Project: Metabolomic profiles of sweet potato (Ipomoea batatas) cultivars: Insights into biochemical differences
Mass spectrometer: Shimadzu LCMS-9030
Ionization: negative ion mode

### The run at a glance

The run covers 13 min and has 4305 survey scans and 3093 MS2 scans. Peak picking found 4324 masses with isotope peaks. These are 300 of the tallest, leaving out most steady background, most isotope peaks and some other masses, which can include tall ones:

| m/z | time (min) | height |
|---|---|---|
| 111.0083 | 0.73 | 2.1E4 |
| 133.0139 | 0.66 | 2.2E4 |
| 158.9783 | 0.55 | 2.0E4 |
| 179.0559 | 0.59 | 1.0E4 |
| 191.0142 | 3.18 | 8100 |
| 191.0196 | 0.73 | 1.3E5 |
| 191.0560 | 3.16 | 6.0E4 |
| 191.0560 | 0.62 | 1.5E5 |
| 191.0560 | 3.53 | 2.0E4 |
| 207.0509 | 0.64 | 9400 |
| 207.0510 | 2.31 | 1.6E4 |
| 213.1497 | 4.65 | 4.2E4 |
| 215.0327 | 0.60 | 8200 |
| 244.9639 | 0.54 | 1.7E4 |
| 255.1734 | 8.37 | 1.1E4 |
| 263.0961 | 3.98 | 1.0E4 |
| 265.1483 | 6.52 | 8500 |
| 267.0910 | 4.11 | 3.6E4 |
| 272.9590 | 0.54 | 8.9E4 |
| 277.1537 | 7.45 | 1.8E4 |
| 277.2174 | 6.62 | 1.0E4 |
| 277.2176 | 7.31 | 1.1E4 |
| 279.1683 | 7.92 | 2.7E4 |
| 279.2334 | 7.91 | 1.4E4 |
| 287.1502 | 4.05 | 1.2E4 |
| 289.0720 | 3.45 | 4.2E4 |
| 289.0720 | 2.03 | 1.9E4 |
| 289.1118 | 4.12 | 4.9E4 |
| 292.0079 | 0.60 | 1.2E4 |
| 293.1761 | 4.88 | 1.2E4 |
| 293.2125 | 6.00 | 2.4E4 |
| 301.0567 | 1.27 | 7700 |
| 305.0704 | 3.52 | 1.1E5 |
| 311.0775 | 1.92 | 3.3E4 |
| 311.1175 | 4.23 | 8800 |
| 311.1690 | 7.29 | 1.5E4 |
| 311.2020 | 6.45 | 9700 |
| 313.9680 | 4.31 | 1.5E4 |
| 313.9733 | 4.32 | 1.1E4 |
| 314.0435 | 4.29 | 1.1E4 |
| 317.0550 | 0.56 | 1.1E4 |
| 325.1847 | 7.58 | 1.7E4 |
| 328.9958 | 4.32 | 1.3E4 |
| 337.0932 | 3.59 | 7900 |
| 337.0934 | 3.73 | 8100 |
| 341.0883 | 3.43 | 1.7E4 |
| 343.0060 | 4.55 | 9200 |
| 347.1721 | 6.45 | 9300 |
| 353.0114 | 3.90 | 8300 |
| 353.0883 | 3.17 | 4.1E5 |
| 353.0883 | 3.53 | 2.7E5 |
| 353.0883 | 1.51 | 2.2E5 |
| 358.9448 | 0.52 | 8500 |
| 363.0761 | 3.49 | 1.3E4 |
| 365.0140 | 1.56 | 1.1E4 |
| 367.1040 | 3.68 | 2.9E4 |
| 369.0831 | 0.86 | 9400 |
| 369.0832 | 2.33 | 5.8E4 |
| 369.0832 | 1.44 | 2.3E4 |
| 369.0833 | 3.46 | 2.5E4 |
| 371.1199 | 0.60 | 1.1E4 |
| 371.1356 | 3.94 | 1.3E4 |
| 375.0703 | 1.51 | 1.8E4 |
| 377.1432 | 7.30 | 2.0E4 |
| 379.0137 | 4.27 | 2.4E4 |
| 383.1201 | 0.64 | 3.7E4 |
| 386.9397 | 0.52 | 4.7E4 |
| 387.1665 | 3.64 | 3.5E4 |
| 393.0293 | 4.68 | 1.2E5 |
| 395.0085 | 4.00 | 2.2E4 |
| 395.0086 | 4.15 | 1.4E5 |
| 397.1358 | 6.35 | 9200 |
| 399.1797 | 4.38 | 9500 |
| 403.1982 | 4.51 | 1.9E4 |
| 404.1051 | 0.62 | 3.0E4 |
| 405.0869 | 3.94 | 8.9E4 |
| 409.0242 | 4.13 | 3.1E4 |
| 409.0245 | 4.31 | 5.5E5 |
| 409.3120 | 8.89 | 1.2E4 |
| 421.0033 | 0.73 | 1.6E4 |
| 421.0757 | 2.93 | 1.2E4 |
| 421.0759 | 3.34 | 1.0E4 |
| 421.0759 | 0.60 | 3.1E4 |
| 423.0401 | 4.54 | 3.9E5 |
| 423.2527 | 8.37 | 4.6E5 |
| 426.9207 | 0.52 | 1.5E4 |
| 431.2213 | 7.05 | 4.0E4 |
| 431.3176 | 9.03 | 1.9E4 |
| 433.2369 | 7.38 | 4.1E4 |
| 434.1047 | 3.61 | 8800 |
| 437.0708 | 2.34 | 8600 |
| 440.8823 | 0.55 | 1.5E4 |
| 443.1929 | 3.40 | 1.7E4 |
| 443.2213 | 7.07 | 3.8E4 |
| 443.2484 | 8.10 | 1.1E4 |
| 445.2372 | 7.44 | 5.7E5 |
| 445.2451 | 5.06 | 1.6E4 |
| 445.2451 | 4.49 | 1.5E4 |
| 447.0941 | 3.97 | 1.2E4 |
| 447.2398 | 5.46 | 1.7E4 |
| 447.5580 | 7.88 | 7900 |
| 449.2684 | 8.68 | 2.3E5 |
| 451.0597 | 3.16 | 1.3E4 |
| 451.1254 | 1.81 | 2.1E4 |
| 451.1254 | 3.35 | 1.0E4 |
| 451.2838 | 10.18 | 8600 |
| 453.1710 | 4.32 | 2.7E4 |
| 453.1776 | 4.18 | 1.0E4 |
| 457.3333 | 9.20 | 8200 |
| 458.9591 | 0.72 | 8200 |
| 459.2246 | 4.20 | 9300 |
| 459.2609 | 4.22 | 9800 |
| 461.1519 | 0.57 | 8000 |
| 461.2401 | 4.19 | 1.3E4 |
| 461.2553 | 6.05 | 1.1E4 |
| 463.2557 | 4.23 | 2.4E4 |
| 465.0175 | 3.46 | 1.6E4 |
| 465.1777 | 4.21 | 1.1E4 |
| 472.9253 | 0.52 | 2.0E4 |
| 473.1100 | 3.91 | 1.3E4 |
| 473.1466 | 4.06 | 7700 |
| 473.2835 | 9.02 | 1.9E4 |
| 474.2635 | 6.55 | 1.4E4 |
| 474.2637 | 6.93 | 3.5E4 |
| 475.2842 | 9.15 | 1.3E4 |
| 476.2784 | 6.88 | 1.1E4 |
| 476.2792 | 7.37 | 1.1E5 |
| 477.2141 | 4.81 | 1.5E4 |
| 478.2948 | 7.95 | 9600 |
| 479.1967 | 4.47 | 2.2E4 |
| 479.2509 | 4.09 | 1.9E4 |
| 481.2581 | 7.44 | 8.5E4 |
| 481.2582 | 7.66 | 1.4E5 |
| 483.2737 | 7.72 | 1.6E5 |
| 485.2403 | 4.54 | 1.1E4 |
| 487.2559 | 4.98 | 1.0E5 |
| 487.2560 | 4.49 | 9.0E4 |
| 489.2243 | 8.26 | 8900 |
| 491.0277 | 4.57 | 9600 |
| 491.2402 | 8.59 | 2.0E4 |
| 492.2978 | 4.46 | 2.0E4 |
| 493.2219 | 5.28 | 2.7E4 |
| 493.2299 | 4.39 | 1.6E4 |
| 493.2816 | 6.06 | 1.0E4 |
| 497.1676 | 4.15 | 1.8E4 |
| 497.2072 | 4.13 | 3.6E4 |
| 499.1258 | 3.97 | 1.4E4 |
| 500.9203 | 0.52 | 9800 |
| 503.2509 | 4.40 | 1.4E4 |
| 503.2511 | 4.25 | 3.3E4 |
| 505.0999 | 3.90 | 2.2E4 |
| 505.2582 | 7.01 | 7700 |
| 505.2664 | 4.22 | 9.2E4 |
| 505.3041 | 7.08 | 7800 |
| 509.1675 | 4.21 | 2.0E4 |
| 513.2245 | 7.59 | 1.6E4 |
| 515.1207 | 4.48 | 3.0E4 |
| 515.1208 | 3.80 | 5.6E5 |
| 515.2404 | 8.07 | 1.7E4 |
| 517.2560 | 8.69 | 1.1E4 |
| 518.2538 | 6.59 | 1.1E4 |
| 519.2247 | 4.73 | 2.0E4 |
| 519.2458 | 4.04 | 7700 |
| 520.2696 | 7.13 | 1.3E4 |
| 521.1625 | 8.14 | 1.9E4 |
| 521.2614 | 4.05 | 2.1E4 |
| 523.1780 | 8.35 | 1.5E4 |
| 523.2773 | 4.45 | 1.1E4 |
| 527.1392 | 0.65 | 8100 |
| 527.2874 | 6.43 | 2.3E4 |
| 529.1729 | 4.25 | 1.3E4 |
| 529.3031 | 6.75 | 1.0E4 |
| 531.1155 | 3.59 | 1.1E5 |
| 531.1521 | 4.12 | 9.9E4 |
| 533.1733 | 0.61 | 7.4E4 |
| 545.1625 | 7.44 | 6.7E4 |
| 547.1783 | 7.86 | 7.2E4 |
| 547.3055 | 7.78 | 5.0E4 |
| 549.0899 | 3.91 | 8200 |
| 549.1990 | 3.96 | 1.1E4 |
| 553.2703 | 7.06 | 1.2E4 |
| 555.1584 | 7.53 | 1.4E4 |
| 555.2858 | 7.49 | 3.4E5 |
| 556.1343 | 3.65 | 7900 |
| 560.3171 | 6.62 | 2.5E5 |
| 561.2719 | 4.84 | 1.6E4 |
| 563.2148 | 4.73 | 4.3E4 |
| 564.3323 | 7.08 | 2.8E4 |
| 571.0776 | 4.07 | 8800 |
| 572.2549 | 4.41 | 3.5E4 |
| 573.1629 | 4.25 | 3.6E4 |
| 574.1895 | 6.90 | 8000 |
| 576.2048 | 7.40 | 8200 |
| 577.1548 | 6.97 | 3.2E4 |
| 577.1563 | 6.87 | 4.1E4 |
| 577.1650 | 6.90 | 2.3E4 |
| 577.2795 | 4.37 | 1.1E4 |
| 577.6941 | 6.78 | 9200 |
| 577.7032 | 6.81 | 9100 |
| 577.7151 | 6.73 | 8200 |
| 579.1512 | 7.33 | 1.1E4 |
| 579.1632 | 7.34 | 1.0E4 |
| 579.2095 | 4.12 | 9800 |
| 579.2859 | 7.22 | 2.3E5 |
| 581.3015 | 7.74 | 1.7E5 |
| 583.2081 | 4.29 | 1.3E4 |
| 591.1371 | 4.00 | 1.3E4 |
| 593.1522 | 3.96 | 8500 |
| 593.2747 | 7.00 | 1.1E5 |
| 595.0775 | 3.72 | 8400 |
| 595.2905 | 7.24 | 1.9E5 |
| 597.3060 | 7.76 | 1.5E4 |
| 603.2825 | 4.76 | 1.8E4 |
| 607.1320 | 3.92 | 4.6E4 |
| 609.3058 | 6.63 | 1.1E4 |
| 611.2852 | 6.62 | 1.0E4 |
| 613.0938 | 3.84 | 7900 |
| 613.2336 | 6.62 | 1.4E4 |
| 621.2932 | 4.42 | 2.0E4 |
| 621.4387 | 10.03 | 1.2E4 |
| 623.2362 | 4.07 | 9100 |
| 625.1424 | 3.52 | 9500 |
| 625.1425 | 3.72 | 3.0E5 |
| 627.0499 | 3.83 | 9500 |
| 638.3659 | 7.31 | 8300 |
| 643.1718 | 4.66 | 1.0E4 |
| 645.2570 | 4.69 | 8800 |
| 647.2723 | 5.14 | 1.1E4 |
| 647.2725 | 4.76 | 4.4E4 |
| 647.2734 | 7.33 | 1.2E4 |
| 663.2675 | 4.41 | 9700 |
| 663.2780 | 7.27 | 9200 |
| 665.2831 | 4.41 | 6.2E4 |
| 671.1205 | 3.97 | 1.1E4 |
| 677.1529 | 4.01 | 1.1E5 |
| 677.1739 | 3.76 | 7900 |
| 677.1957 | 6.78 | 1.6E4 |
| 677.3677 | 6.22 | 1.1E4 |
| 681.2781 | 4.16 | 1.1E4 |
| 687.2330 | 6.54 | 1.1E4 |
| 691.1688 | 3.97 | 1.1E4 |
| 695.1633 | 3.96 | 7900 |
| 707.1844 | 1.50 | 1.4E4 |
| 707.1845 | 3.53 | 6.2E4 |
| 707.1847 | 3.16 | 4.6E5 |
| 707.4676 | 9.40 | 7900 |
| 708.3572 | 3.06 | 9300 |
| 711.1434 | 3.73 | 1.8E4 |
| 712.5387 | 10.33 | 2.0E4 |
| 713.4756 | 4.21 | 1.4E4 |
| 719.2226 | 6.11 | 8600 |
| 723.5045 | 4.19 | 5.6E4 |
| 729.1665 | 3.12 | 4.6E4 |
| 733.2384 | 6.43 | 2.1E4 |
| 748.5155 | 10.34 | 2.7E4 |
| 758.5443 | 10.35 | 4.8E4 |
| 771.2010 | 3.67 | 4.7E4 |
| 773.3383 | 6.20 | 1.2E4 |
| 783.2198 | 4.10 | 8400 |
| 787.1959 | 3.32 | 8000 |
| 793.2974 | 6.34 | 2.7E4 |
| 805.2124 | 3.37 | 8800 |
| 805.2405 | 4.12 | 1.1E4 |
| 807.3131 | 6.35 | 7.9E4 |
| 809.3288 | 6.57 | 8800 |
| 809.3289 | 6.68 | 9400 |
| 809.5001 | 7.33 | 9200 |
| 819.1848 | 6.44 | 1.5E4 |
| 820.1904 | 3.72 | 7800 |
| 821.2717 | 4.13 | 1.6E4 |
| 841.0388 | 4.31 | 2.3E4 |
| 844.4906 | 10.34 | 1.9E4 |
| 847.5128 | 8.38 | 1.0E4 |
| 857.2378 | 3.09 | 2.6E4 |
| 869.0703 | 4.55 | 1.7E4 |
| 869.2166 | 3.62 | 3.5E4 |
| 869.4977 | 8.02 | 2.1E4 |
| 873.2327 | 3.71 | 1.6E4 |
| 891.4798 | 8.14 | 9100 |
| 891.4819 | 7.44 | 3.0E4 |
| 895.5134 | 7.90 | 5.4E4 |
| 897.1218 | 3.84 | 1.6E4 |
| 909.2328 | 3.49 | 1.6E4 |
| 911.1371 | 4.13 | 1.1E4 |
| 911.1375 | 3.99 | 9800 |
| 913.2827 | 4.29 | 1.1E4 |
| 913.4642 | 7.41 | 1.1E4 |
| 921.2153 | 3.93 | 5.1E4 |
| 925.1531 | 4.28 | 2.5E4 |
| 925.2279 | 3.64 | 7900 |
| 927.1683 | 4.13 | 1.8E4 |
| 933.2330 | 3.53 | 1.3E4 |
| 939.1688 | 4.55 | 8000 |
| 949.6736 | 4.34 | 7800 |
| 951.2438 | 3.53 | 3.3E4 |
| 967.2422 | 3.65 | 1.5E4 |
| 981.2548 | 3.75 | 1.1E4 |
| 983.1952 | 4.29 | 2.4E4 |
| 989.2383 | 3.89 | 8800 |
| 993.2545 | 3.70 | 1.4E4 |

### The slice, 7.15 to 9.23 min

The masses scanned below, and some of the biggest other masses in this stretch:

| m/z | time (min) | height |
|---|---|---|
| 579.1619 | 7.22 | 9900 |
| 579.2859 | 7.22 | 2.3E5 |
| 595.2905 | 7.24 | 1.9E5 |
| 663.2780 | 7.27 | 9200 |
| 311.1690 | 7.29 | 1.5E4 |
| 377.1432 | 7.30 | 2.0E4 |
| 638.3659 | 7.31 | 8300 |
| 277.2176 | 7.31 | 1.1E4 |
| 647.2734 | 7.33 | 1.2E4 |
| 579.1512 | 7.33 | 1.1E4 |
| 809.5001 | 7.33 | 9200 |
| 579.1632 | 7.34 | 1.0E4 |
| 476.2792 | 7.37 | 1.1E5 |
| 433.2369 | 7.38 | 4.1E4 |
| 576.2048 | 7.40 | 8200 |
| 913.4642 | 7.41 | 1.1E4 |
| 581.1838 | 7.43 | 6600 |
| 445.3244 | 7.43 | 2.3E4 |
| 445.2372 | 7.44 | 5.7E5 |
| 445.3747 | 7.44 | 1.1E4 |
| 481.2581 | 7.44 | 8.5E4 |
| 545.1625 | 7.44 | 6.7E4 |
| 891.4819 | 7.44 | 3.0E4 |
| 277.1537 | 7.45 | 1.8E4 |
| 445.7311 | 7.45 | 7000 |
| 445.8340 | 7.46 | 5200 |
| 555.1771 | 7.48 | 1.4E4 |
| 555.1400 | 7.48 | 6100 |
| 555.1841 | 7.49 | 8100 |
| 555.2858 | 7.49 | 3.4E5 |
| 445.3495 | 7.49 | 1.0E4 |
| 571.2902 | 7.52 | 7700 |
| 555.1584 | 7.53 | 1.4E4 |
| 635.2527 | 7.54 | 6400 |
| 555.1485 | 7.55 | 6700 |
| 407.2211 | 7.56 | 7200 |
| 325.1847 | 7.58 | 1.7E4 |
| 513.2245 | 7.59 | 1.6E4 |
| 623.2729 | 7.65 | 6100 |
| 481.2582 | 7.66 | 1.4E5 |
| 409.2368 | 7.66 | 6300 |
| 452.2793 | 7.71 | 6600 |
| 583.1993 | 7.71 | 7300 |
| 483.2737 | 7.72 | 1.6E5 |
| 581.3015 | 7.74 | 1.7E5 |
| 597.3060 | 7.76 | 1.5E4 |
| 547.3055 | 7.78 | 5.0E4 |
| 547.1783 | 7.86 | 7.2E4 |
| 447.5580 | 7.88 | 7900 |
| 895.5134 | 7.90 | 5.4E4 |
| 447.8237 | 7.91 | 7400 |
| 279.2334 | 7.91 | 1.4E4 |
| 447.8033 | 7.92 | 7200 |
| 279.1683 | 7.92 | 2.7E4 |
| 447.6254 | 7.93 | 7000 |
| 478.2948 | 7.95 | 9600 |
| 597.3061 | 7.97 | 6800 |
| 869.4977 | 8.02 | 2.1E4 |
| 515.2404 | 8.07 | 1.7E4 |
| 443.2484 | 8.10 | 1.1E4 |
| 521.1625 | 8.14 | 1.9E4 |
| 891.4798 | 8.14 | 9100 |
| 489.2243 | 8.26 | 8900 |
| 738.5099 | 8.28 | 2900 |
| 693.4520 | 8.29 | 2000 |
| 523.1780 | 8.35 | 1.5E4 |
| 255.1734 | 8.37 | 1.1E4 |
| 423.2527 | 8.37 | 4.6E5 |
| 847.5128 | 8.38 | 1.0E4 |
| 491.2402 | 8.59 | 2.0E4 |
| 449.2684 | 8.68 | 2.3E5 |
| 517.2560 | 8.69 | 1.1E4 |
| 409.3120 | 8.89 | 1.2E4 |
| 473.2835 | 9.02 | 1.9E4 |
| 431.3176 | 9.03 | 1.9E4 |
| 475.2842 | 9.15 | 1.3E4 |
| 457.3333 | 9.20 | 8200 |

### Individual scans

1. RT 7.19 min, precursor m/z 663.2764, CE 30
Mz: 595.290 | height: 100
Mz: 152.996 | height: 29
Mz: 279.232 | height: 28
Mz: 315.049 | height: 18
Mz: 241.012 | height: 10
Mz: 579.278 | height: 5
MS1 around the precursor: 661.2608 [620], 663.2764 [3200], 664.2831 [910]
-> The ion is C28H49NaO14P-. This ion alone may not settle the call.

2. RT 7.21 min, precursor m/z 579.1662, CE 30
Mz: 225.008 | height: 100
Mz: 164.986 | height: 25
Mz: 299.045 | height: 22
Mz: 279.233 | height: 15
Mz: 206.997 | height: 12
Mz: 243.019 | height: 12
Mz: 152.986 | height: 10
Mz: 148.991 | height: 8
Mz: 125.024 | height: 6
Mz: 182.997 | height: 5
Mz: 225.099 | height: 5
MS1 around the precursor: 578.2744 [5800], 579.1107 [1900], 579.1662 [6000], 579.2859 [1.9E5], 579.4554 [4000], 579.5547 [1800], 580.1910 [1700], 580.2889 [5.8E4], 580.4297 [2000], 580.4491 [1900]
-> Fragments with one fitting formula: 125.024 C6H5O3-. Candidate ion formulas, none certain: C26H31N2O11S- 0.34. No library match. The spectrum may be mixed.

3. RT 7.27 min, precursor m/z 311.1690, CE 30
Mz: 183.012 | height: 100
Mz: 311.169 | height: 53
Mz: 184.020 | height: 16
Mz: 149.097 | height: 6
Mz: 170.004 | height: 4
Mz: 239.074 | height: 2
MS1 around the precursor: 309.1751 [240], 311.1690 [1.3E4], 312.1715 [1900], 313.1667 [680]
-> C17H27O3S-; most likely C17H28O3S as [M-H]-. No structure assigned.
Possible structures for C17H28O3S [M-H]- (probability): 0.13 4-undecan-3-ylbenzenesulfonic acid, CCCCCCCCC(CC)c1ccc(S(=O)(=O)O)cc1; 0.11 4-undecan-6-ylbenzenesulfonic acid, CCCCCC(CCCCC)c1ccc(S(=O)(=O)O)cc1; 0.07 C11-LAS, CCCCCCC(CCCC)c1ccc(S(=O)(=O)O)cc1; 0.07 4-undecan-2-ylbenzenesulfonic acid, CCCCCCCCCC(C)c1ccc(S(=O)(=O)O)cc1; 0.62 other
Peak formulas, by exact mass: 311.169 C17H27O3S- (precursor); 184.020 C8H8O3S-•; 183.012 C8H7O3S-; 149.097 C10H13O-

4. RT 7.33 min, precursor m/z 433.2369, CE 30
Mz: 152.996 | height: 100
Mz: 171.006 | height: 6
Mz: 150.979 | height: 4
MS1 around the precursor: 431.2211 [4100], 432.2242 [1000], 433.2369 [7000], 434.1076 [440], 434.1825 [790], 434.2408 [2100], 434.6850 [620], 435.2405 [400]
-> Likely the lipid LPA 18:2 (C21H39O7P, [M-H]-).
Peak formulas, by exact mass: 171.006 C3H8O6P-; 152.996 C3H6O5P-

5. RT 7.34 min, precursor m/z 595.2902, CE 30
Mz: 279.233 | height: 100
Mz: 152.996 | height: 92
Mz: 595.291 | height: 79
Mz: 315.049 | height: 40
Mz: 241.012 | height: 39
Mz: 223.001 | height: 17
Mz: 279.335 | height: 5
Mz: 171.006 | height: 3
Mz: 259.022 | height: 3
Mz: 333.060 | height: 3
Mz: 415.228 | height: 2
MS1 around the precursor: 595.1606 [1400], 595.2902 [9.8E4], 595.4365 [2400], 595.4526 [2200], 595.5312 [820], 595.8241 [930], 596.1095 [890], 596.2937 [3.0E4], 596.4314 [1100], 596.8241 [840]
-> [M-H]- of LPI 18:2, C27H49O12P (rule-based lipid annotation).
Peak formulas, by exact mass: 595.291 C27H48O12P- (precursor); 315.049 C9H16O10P-; 279.233 C18H31O2-; 241.012 C6H10O8P-; 223.001 C6H8O7P-; 152.996 C3H6O5P-

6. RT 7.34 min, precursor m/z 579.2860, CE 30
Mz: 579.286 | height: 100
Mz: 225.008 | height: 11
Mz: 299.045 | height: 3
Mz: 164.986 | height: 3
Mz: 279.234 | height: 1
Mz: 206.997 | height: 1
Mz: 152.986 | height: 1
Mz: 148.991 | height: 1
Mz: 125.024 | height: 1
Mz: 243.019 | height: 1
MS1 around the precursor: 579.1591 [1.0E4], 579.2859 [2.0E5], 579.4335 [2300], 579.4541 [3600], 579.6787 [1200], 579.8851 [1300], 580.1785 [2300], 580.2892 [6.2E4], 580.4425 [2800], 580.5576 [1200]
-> Likely the lipid SQMG 18:2 (C27H48O11S, [M-H]-).
Peak formulas, by exact mass: 579.286 C27H47O11S- (precursor); 279.234 C18H31O2-; 225.008 C6H9O7S-; 206.997 C6H7O6S-; 164.986 C4H5O5S-; 152.986 C3H5O5S-; 148.991 C4H5O4S-; 125.024 C6H5O3-

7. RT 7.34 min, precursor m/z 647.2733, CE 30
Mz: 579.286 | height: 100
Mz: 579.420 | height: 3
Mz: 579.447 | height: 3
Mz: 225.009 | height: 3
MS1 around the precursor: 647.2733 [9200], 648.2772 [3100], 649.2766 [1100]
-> A weak lead: SQMG 18:2, C27H48O11S, [M-H+HCOONa]-. This ion alone may not settle the call.
Peak formulas, by exact mass: 579.286 C27H47O11S- (loss of CHNaO2)

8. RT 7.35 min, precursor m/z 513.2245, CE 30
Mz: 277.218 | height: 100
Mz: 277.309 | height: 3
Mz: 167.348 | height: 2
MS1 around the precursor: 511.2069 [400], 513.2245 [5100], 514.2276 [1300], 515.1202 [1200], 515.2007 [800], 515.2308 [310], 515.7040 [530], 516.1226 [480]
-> Ion formula probably C23H39NaO9P-. This ion alone may not settle the call.
Peak formulas, by exact mass: 277.218 C18H29O2-

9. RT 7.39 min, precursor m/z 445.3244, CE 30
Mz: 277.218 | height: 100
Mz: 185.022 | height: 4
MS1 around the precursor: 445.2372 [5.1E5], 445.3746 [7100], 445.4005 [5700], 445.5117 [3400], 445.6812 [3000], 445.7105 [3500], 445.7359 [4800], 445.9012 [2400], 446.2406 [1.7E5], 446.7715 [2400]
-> Candidate ion formulas, none certain: C28H46O2P- 0.13. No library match. The spectrum may be mixed.

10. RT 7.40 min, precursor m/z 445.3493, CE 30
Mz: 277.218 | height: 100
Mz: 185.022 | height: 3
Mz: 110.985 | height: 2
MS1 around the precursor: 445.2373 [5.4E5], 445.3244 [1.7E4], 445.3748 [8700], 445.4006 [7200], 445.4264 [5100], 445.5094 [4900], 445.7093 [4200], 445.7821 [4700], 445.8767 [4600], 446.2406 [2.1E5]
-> Reads as multiply charged ion. This ion alone may not settle the call. The spectrum may be mixed.

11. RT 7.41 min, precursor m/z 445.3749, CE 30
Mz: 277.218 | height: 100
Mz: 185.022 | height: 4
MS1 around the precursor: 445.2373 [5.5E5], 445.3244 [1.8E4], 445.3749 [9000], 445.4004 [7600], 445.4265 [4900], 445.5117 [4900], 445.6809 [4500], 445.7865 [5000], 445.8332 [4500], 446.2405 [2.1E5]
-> Reads as multiply charged ion. This ion alone may not settle the call. The spectrum may be mixed.

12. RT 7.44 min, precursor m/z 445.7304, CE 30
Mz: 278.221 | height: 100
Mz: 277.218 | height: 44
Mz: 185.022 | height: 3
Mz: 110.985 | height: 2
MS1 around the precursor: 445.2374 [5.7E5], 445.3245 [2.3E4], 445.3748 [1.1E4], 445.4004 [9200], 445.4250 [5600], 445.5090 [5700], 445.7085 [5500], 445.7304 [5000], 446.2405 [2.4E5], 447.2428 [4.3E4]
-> Reads as multiply charged ion. This ion alone may not settle the call. The spectrum may be mixed.

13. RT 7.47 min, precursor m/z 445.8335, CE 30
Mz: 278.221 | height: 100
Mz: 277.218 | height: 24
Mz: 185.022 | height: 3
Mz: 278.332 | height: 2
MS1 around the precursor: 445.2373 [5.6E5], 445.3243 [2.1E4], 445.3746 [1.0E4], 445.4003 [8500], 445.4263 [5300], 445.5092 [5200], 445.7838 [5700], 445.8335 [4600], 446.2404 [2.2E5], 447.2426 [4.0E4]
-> Reads as multiply charged ion. This ion alone may not settle the call. The spectrum may be mixed.

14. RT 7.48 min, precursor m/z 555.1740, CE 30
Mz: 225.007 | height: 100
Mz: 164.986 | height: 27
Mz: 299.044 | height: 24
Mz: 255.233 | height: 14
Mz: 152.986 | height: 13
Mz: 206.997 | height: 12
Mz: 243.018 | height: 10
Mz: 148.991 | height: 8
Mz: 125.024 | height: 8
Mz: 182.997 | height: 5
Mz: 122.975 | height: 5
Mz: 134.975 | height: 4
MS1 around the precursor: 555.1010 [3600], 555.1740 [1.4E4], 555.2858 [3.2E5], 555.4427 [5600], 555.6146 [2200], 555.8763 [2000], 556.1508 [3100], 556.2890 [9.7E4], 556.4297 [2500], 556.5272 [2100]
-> Candidate ion formulas, none certain: C26H35O9S2- 0.72. If right, neutral C26H36O9S2, [M-H]-. Under C26H35O9S2-: fragment formulas: 299.044 C9H15O9S-, 243.018 C6H11O8S-, 225.007 C6H9O7S-, 206.997 C6H7O6S-, 182.997 C4H7O6S-, 164.986 C4H5O5S-, 152.986 C3H5O5S-, 148.991 C4H5O4S-, 125.024 C6H5O3-, 122.975 C2H3O4S-. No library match. The spectrum may be mixed.

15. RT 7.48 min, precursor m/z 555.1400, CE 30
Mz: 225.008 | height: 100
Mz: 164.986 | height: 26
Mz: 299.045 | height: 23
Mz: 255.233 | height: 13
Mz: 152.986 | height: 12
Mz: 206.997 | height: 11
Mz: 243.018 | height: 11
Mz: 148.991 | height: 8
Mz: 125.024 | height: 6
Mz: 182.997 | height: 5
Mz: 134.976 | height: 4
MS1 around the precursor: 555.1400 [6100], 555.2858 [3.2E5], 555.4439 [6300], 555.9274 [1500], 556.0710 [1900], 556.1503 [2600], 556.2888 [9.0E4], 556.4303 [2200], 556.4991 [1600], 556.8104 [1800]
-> Candidate ion formulas, none certain: C21H31O15S- 0.11. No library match. The spectrum may be mixed.

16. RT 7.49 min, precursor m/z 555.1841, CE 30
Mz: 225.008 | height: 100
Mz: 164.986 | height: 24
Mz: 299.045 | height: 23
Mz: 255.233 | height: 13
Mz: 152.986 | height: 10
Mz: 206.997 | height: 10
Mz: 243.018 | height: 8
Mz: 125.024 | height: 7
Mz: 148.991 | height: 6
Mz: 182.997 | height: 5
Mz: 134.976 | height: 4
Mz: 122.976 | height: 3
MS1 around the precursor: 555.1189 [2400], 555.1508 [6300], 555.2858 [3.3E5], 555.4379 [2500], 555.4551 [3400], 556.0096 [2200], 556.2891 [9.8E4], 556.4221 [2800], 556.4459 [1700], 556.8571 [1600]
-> Fragments with one fitting formula: 125.024 C6H5O3-. Candidate ion formulas, none certain: C25H35N2O8S2- 0.10. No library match. The spectrum may be mixed.

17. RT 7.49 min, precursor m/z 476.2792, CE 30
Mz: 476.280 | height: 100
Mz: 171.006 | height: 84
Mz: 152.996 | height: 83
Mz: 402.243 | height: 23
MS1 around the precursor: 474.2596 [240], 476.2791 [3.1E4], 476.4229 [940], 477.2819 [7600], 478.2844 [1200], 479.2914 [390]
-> The ion is C23H43NO7P-.
Peak formulas, by exact mass: 476.280 C23H43NO7P- (precursor); 171.006 C3H8O6P-; 152.996 C3H6O5P-

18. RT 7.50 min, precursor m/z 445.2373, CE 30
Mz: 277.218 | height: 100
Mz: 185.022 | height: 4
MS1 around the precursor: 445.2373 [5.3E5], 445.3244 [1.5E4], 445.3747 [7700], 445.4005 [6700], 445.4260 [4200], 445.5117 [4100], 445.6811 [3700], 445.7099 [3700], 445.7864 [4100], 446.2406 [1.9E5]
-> The ion is C22H38O7P-.
Peak formulas, by exact mass: 277.218 C18H29O2-

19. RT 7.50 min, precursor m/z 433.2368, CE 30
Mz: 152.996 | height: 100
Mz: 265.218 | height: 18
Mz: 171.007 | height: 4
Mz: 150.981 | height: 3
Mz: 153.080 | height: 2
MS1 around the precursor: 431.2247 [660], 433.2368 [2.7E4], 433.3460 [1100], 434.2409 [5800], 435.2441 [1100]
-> Likely the lipid LPA 18:2 (C21H39O7P, [M-H]-).
Peak formulas, by exact mass: 152.996 C3H6O5P-

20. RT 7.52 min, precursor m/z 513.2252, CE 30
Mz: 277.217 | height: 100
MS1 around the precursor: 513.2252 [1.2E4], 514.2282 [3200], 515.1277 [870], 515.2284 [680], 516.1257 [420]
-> C23H39NaO9P-; most likely C22H39O7P as [M-H+HCOONa]-. No structure assigned. This ion alone may not settle the call.
Peak formulas, by exact mass: 277.217 C18H29O2-

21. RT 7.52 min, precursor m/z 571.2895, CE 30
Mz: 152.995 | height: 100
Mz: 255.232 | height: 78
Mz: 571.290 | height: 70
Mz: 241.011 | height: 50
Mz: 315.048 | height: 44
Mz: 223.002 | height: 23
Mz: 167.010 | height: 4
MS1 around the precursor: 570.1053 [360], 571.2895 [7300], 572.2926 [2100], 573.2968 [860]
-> Lipid: LPI 16:0 (C25H49O12P, [M-H]-).
Peak formulas, by exact mass: 571.290 C25H48O12P- (precursor); 315.048 C9H16O10P-; 255.232 C16H31O2-; 241.011 C6H10O8P-; 223.002 C6H8O7P-; 152.995 C3H6O5P-

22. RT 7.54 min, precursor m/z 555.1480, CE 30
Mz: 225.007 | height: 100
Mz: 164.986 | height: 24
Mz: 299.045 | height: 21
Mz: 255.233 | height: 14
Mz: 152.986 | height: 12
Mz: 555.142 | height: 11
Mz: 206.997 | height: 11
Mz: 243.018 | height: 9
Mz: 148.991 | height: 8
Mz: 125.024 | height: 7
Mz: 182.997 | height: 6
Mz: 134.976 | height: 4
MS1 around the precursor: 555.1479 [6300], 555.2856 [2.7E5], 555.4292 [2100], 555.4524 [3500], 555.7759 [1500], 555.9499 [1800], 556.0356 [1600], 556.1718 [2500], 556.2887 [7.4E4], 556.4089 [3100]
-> Fragments with one fitting formula: 125.024 C6H5O3-. Candidate ion formulas, none certain: C24H31N2O9S2- 0.29. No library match. The spectrum may be mixed.

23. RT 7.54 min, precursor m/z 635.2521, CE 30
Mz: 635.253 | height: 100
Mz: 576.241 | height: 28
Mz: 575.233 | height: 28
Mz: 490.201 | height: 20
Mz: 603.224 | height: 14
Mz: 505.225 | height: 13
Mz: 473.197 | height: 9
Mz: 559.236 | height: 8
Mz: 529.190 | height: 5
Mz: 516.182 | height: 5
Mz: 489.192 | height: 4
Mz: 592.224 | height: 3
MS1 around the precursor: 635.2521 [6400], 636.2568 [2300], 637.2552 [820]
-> Mass differences fit CH4O to 603.224, C6H10O4 to 489.192, C6H10O5 to 473.197. Formula: undetermined. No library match.

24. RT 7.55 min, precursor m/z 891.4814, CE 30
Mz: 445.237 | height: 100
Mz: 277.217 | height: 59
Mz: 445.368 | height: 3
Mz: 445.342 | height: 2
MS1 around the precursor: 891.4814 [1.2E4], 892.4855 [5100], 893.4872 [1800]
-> Appears at about the same time as scan 18, and together they fit one molecule, C22H39O7P, as [M-H]- there and [2M-H]- here. The ion is then C44H77O14P2-.
Peak formulas, by exact mass: 277.217 C18H29O2-

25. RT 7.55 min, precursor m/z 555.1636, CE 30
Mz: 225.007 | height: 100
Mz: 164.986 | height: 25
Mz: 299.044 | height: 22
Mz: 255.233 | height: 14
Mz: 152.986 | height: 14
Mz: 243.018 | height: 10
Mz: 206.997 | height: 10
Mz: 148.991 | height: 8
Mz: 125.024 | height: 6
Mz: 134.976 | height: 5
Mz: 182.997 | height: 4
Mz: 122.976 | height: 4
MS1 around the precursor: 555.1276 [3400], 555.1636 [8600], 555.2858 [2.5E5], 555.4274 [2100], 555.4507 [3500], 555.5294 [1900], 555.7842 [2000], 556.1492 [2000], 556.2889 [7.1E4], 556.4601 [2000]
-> Fragments with one fitting formula: 125.024 C6H5O3-. Candidate ion formulas, none certain: C19H33N4O11P2- 0.12. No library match. The spectrum may be mixed.

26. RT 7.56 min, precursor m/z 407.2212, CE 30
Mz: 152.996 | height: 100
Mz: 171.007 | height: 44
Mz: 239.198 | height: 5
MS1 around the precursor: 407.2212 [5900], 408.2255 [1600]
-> Likely the lipid LPA 16:1 (C19H37O7P, [M-H]-).
Peak formulas, by exact mass: 171.007 C3H8O6P-; 152.996 C3H6O5P-

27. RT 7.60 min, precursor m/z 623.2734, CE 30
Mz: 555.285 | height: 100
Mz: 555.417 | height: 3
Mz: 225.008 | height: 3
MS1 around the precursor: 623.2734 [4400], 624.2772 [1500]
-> The ion is C26H48NaO13S-. This ion alone may not settle the call.
Peak formulas, by exact mass: 555.285 C25H47O11S- (loss of CHNaO2)

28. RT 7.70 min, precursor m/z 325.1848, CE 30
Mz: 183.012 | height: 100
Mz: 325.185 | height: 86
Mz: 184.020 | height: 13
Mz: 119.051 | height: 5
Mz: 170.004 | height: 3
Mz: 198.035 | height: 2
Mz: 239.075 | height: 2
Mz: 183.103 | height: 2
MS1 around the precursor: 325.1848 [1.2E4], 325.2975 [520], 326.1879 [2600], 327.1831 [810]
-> C18H29O3S-; most likely C18H30O3S as [M-H]-. No structure assigned. Likely class: Benzene and substituted derivatives.
Possible structures for C18H30O3S [M-H]- (probability): 0.24 4-dodecan-6-ylbenzenesulfonic acid, CCCCCCC(CCCCC)c1ccc(S(=O)(=O)O)cc1; 0.13 4-dodecan-3-ylbenzenesulfonic acid, CCCCCCCCCC(CC)c1ccc(S(=O)(=O)O)cc1; 0.11 4-dodecan-5-ylbenzenesulfonic acid, CCCCCCCC(CCCC)c1ccc(S(=O)(=O)O)cc1; 0.05 Dodecylbenzenesulfonic acid, CCCCCCCCCCCCc1ccc(S(=O)(=O)O)cc1; 0.04 4-dodecan-4-ylbenzenesulfonic acid, CCCCCCCCC(CCC)c1ccc(S(=O)(=O)O)cc1; 0.43 other
Peak formulas, by exact mass: 325.185 C18H29O3S- (precursor); 184.020 C8H8O3S-•; 183.012 C8H7O3S-; 119.051 C8H7O-

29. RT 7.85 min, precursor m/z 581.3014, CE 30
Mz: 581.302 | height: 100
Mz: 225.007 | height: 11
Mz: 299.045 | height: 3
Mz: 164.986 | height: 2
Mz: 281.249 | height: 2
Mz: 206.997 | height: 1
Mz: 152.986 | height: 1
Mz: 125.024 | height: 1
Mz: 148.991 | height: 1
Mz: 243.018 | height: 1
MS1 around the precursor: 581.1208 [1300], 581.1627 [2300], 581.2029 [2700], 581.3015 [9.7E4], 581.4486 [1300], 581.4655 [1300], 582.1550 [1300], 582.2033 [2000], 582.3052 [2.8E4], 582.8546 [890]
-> The ion is C27H49O11S-.
Peak formulas, by exact mass: 581.302 C27H49O11S- (precursor); 299.045 C9H15O9S-; 281.249 C18H33O2-; 243.018 C6H11O8S-; 225.007 C6H9O7S-; 206.997 C6H7O6S-; 164.986 C4H5O5S-; 152.986 C3H5O5S-; 148.991 C4H5O4S-; 125.024 C6H5O3-

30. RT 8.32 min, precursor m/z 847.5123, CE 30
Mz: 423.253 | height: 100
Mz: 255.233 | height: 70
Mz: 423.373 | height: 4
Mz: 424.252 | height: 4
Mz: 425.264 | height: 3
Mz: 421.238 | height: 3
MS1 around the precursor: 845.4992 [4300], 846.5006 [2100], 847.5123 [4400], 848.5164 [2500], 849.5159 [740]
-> The ion is C40H81O14P2-. This ion alone may not settle the call.
Peak formulas, by exact mass: 423.253 C27H35O4-; 255.233 C16H31O2-

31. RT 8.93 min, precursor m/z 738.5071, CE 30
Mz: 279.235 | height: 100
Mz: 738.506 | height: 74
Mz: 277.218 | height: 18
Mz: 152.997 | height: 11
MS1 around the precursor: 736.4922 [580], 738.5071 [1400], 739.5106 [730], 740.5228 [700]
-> The ion is C41H73NO8P-. A better scan would help confirm this.

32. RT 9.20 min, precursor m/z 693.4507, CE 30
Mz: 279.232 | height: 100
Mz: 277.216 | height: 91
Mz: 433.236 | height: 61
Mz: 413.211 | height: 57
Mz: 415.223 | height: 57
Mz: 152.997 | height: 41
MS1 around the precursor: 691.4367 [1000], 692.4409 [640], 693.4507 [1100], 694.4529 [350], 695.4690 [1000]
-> The ion is C39H66O8P-.
Peak formulas, by exact mass: 433.236 C21H38O7P-; 415.223 C21H36O6P-; 279.232 C18H31O2-; 277.216 C18H29O2-

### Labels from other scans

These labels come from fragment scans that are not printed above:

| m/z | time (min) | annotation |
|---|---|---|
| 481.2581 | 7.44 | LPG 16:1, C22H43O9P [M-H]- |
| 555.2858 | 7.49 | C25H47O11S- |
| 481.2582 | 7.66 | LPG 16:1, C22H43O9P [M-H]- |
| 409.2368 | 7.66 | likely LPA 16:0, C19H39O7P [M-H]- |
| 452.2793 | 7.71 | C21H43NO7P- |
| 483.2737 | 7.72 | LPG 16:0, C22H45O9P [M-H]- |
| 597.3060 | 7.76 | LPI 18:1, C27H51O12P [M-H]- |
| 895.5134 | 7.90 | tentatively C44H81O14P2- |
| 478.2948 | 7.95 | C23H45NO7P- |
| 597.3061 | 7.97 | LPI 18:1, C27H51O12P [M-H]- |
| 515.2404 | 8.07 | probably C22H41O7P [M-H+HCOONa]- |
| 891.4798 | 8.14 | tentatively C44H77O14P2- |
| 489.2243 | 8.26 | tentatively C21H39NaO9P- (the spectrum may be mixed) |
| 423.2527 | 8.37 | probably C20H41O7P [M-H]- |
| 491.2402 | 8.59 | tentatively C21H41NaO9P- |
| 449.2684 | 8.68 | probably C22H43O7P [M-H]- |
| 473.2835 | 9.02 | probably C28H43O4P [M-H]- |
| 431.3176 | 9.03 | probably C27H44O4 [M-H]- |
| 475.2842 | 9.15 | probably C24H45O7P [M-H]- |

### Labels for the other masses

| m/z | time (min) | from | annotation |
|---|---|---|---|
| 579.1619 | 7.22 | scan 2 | unknown |
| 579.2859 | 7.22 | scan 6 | likely SQMG 18:2, C27H48O11S [M-H]- |
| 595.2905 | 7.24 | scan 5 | LPI 18:2, C27H49O12P [M-H]- |
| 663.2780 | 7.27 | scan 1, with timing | probably [M-H+HCOONa]- of the molecule that gives 595.2905 (LPI 18:2) |
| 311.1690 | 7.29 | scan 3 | probably C17H28O3S [M-H]- |
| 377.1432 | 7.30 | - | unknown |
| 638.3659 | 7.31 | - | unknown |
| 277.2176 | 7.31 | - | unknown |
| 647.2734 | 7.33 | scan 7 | tentatively SQMG 18:2, C27H48O11S [M-H+HCOONa]- |
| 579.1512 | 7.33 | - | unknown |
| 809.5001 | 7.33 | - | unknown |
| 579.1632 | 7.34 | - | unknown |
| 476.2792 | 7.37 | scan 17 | C23H43NO7P- |
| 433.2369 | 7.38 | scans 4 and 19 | likely LPA 18:2, C21H39O7P [M-H]- |
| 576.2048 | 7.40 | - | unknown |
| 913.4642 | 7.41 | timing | probably [2M+Na-2H]- of the molecule that gives 445.2372 (C22H39O7P) |
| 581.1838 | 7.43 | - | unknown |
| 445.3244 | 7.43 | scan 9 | unknown |
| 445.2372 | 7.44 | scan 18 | C22H38O7P-, which with 891.4819 and 913.4642 fits [M-H]- of C22H39O7P |
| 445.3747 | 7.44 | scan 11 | probably a multiply charged ion |
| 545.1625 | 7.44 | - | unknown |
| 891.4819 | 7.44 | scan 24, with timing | probably [2M-H]- of the molecule that gives 445.2372 (C22H39O7P) |
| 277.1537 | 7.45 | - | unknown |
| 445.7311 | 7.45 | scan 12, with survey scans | probably an isotope peak of 445.4005 |
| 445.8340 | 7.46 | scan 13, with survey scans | probably an isotope peak of 445.3244 |
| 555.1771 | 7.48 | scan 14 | unknown |
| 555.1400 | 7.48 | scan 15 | unknown |
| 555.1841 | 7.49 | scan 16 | unknown |
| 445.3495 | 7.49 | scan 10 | probably a multiply charged ion |
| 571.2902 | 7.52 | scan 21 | LPI 16:0, C25H49O12P [M-H]- |
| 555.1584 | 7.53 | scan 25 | unknown |
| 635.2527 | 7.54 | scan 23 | unknown |
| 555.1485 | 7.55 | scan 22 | unknown |
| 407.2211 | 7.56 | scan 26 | likely LPA 16:1, C19H37O7P [M-H]- |
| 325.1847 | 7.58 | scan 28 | probably C18H30O3S [M-H]- |
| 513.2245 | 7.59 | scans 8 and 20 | probably C22H39O7P [M-H+HCOONa]- |
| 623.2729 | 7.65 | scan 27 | probably C26H48NaO13S- |
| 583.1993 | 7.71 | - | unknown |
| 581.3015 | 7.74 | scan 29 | C27H49O11S- |
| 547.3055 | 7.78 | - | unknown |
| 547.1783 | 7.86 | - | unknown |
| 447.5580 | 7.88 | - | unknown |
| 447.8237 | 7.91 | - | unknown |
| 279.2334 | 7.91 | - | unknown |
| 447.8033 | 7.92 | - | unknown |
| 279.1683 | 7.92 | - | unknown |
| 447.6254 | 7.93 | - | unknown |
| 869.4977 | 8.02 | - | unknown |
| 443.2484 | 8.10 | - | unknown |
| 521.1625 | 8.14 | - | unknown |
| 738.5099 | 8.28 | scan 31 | probably C41H73NO8P- |
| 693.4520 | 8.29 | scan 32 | C39H66O8P- |
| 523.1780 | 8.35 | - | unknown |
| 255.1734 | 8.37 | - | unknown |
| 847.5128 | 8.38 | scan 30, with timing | probably [2M-H]- of the molecule that gives 423.2527 (C20H41O7P) |
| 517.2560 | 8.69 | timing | probably [M-H+HCOONa]- of the molecule that gives 449.2684 (C22H43O7P) |
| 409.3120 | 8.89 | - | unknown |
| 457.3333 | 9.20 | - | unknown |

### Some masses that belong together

- At 7.24 min, 2 masses probably come from one molecule, LPI 18:2 (C27H49O12P): 595.2905 [M-H]- and 663.2780 [M-H+HCOONa]-.
- At 7.44 min, 3 masses probably come from one molecule, C22H39O7P: 445.2372 [M-H]-, 891.4819 [2M-H]- and 913.4642 [2M+Na-2H]-.
- At 8.37 min, 2 masses probably come from one molecule, C20H41O7P: 423.2527 [M-H]- and 847.5128 [2M-H]-.
- At 8.68 min, 2 masses probably come from one molecule, C22H43O7P: 449.2684 [M-H]- and 517.2560 [M-H+HCOONa]-.